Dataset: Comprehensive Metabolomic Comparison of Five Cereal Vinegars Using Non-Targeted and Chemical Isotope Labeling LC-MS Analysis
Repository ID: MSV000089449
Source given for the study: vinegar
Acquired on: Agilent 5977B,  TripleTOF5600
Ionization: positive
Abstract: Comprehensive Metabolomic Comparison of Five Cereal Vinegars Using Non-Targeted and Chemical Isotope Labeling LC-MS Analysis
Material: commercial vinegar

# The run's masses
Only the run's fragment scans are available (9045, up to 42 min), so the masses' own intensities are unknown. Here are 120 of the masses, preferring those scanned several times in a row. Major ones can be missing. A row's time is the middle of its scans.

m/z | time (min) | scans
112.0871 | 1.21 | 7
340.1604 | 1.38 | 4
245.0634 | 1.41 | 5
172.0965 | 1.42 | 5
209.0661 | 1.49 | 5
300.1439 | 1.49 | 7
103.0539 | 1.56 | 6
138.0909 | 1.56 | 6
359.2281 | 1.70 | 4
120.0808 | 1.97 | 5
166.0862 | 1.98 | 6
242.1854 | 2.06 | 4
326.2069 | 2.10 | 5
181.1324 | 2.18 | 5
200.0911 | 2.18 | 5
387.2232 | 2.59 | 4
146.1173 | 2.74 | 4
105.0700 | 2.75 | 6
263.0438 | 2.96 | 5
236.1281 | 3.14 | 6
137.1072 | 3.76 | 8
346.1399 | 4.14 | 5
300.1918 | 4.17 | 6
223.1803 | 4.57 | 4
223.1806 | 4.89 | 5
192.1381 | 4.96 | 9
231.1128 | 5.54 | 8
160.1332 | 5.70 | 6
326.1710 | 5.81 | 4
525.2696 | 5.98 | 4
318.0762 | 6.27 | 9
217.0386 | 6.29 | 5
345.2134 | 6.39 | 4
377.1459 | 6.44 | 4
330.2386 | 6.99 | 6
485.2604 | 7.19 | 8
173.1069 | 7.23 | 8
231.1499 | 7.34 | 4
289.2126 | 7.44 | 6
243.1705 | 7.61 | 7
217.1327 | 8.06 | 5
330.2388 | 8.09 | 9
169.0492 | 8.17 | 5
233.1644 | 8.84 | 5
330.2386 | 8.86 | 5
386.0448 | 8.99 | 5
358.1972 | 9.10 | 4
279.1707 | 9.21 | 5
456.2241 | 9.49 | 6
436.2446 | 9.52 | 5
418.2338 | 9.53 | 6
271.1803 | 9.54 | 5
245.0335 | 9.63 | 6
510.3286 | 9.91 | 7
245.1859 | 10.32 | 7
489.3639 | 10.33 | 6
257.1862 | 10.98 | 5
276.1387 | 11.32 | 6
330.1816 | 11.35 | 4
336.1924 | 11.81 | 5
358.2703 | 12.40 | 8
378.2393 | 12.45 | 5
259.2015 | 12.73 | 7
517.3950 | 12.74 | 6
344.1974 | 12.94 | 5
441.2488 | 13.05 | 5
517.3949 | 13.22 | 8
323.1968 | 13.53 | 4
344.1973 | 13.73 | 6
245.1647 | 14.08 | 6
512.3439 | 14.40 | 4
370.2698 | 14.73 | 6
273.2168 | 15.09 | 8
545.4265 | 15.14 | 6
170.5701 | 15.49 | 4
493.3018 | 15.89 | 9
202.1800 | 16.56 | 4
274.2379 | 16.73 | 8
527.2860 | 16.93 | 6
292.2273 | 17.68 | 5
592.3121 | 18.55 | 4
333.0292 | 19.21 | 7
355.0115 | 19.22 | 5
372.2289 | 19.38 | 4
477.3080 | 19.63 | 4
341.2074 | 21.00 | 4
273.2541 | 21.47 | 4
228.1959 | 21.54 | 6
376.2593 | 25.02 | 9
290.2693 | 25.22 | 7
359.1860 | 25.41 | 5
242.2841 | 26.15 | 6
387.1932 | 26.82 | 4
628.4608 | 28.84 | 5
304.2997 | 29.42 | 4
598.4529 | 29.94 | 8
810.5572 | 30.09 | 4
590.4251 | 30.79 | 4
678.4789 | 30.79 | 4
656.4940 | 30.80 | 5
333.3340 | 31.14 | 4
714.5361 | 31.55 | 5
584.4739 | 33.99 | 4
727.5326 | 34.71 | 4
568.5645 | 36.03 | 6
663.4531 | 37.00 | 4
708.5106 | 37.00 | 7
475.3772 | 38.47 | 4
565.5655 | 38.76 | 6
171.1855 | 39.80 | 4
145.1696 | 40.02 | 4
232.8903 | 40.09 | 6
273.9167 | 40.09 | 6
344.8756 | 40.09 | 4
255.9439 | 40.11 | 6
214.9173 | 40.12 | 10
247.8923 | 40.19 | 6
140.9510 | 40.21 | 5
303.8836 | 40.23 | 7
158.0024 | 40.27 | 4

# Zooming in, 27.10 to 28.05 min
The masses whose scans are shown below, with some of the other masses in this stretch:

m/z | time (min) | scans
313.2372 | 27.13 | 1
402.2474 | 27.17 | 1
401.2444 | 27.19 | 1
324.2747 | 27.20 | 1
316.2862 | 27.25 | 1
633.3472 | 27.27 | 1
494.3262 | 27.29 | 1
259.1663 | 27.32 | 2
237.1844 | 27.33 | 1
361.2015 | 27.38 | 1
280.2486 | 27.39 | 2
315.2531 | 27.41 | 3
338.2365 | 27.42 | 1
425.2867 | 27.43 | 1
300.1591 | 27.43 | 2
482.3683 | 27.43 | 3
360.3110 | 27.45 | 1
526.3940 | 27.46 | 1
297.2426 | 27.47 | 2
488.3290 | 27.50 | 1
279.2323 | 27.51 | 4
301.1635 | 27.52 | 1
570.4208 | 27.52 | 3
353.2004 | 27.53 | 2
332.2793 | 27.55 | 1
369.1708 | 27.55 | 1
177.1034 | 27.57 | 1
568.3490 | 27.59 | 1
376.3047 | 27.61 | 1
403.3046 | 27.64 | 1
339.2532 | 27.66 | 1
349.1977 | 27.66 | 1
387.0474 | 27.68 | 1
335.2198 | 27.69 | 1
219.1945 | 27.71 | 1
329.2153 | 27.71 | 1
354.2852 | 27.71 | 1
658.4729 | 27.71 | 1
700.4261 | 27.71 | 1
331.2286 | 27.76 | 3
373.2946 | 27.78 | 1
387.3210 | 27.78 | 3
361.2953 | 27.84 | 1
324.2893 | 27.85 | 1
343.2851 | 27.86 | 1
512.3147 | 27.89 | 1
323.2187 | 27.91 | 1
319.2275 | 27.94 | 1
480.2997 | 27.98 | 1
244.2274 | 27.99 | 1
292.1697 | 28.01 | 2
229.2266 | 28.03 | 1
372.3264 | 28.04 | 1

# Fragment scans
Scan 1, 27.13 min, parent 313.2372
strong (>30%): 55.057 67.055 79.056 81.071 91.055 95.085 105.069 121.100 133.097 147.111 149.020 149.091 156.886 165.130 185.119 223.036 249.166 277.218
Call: Composition C18H33O4+; not identified further. Much of the strong signal is not assigned to this ion.

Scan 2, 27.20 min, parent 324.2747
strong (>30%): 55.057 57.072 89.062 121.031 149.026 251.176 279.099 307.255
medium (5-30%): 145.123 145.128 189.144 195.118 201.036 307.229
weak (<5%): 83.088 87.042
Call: Best ion formula, uncertain: C16H38NO5+. Much of the strong signal is not assigned to this ion.

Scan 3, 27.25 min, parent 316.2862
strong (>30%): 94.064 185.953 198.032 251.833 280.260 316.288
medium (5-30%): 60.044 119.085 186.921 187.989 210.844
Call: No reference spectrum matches. No formula scored well. Small ions: 60.044 C2H6NO+.

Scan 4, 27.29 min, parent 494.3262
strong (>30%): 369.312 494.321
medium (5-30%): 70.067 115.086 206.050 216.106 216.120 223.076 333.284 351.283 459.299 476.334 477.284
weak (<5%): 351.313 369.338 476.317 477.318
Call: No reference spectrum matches. No formula scored well. Losses from the precursor: H2O to 476.317. Small ions: 115.086 C5H11N2O+.

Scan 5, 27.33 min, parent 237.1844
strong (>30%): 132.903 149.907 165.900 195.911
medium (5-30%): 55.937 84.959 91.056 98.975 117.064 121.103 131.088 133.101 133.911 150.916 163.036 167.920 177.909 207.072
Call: Best ion formula, uncertain: C15H25O2+. Much of the strong signal is not assigned to this ion.

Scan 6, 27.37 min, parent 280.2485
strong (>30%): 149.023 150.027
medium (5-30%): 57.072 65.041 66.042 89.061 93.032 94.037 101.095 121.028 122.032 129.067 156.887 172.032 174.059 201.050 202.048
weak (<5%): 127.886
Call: Best ion formula, uncertain: C14H34NO4+.

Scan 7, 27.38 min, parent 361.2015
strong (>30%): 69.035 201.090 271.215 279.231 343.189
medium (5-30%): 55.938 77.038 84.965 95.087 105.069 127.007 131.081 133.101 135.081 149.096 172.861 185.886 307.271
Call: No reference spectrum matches. No formula scored well. Small ions: 135.081 C9H11O+, 131.081 C5H11N2O2+, 77.038 C6H5+.

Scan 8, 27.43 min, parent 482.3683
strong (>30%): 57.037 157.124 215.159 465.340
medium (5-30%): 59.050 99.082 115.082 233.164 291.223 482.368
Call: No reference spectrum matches. No formula scored well. Small ions: 99.082 C6H11O+, 59.050 C3H7O+.

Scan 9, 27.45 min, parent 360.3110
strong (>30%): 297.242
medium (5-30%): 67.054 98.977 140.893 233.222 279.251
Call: C20H42NO4+; most likely C20H38O4 as [M+NH4]+. No structure assigned. Class: Fatty Acyls.
Candidates for C20H38O4 [M+NH4]+, with the chance of each:
- 18-ethoxy-18-oxooctadecanoic acid, CCOC(=O)CCCCCCCCCCCCCCCCC(=O)O, p=0.32
- Diethyl hexadecanedioate, CCOC(=O)CCCCCCCCCCCCCCC(=O)OCC, p=0.13
- Dimethyl octadecanedioate, COC(=O)CCCCCCCCCCCCCCCCC(=O)OC, p=0.05
- other, p=0.50
Fragment ions:
- 67.054 C5H7+
- 297.242 C18H33O3+

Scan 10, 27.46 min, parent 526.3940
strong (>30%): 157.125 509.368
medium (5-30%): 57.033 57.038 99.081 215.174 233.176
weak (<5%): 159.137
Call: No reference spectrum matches. No formula scored well. Losses from the precursor: NH3 to 509.368. Small ions: 99.081 C6H11O+, 57.033 C3H5O+.

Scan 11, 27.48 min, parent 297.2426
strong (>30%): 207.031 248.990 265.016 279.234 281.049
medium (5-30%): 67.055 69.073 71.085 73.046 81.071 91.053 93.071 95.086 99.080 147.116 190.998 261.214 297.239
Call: Best ion formula, uncertain: C18H33O3+. Much of the strong signal is not assigned to this ion.

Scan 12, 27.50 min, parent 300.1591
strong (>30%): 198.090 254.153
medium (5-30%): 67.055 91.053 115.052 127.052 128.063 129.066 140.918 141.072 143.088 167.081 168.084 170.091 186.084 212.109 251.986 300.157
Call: Composition C18H22NO3+; not identified further. A better scan would help confirm this.

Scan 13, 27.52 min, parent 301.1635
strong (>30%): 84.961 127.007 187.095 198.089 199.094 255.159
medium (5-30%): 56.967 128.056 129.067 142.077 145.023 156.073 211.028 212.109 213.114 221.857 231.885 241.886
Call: Best ion formula, uncertain: C18H22NO3+. What was isolated is the M+1 isotope of that ion.

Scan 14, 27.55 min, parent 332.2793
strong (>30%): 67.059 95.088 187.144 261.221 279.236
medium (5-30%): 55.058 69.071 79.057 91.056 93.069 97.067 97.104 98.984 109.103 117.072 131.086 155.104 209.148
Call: Best ion formula, uncertain: C18H38NO4+. Much of the strong signal is not assigned to this ion.

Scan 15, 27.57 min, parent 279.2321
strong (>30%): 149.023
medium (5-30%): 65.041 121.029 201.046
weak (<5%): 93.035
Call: Best ion formula, uncertain: C18H31O2+. This spectrum alone may not be enough to confirm it. Much of the strong signal is not assigned to this ion.

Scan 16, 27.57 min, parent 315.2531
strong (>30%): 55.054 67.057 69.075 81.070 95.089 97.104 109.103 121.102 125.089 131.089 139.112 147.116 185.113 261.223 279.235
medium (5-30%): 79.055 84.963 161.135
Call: Composition C18H35O4+; not identified further. A better scan would help confirm this.

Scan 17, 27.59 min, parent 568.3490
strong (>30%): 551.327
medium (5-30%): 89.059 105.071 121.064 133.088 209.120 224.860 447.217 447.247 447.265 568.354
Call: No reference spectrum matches. No formula scored well. Small ions: 105.071 C8H9+, 89.059 C4H9O2+.

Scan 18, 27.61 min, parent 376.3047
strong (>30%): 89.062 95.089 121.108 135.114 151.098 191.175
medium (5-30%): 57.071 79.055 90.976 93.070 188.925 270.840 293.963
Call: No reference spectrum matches. No formula scored well. Small ions: 93.070 C7H9+, 79.055 C6H7+.

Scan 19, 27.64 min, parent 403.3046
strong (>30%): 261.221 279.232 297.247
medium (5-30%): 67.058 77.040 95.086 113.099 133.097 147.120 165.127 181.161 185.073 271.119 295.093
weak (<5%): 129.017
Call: Best ion formula, uncertain: C22H43O6+. Much of the strong signal is not assigned to this ion.

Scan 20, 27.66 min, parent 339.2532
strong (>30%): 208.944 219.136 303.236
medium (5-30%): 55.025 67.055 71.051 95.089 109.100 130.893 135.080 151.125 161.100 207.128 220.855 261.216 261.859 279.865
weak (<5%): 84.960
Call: C20H35O4+; most likely C20H34O4 as [M+H]+. No structure assigned. Much of the strong signal is not assigned to this ion.

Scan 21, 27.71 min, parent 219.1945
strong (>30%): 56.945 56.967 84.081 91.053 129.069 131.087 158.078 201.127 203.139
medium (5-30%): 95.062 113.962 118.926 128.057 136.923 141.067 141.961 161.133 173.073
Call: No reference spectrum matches. No formula scored well.

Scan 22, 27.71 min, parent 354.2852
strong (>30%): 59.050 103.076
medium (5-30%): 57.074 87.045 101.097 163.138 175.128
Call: C17H40NO6+; most likely C17H36O6 as [M+NH4]+. No structure assigned.
Candidates for C17H36O6 [M+NH4]+, with the chance of each:
- CCCCOCCOCCOCOCCOCCOCCCC, p=0.42
- other, p=0.58
Fragment ions:
- 59.050 C3H7O+
- 87.045 C4H7O2+
- 101.097 C6H13O+
- 103.076 C5H11O2+

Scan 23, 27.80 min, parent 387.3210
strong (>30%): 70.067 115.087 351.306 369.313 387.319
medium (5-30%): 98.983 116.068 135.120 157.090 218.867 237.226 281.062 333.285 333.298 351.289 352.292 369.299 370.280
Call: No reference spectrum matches. No formula scored well. Losses from the precursor: H2O to 369.313. Small ions: 115.087 C5H11N2O+.

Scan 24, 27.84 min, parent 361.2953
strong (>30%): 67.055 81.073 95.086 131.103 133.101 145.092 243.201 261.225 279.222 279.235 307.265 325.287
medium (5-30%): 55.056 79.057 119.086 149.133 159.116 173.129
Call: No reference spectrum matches. No formula scored well. Losses from the precursor: 3 H2O to 307.265. Small ions: 149.133 C11H17+, 119.086 C9H11+, 95.086 C7H11+, 67.055 C5H7+.

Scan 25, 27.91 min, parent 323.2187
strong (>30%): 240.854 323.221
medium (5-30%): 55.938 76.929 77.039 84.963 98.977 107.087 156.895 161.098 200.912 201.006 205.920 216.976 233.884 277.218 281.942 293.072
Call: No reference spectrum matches. No formula scored well. Small ions: 77.039 C6H5+.

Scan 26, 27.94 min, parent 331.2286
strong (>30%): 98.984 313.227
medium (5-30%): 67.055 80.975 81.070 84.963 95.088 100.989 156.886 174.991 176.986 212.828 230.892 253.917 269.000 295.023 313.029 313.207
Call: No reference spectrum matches. No formula scored well. Small ions: 81.070 C6H9+, 67.055 C5H7+.

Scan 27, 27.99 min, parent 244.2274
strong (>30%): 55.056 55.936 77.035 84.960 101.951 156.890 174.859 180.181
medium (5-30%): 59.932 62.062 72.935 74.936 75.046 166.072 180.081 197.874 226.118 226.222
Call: Best ion formula, uncertain: C14H30NO2+. Much of the strong signal is not assigned to this ion.

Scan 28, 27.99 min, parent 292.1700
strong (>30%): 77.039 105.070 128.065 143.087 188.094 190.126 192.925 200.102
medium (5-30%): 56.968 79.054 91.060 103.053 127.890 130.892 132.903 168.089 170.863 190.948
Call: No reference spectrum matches. No formula scored well. Small ions: 143.087 C11H11+, 105.070 C8H9+, 79.054 C6H7+, 77.039 C6H5+.

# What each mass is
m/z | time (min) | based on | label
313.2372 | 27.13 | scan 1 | probably C18H33O4+ (the spectrum may be mixed)
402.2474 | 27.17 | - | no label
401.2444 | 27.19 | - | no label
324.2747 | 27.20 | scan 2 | tentatively C16H38NO5+ (the spectrum may be mixed)
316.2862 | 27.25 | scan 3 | no label
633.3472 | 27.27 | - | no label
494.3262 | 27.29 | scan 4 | no label
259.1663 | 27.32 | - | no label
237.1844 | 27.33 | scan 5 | tentatively C15H25O2+ (the spectrum may be mixed)
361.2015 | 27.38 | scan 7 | no label
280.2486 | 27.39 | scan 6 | tentatively C14H34NO4+
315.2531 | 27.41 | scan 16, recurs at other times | probably C18H35O4+ (perhaps background, or a peak's tail)
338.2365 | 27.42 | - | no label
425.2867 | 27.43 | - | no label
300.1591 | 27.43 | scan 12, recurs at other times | probably C18H22NO3+ (perhaps background, or a peak's tail)
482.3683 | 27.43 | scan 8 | no label
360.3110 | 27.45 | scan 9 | probably C20H38O4 [M+NH4]+
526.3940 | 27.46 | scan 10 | no label
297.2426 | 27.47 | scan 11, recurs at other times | tentatively C18H33O3+ (the spectrum may be mixed) (perhaps background, or a peak's tail)
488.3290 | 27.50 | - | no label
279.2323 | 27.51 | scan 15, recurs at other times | tentatively C18H31O2+ (the spectrum may be mixed) (perhaps background, or a peak's tail)
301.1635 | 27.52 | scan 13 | perhaps an isotope peak of C18H22NO3+
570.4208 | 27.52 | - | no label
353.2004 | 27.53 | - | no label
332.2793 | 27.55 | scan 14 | tentatively C18H38NO4+ (the spectrum may be mixed)
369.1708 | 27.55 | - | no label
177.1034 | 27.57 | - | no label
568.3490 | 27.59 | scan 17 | no label
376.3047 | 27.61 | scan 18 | no label
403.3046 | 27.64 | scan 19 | tentatively C22H43O6+ (the spectrum may be mixed)
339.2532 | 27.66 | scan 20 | probably C20H34O4 [M+H]+ (the spectrum may be mixed)
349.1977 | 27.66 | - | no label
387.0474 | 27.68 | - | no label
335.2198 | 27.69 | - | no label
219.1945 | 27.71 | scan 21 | no label
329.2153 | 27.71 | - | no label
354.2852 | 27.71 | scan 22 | probably C17H36O6 [M+NH4]+
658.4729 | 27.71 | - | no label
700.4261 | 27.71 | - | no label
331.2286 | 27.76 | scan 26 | no label
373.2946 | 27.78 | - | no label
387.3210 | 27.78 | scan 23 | no label
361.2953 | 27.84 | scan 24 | no label
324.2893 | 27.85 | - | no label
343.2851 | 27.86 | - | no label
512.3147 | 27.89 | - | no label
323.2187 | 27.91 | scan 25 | no label
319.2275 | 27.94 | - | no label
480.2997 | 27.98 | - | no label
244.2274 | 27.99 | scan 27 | tentatively C14H30NO2+ (the spectrum may be mixed)
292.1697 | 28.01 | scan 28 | no label
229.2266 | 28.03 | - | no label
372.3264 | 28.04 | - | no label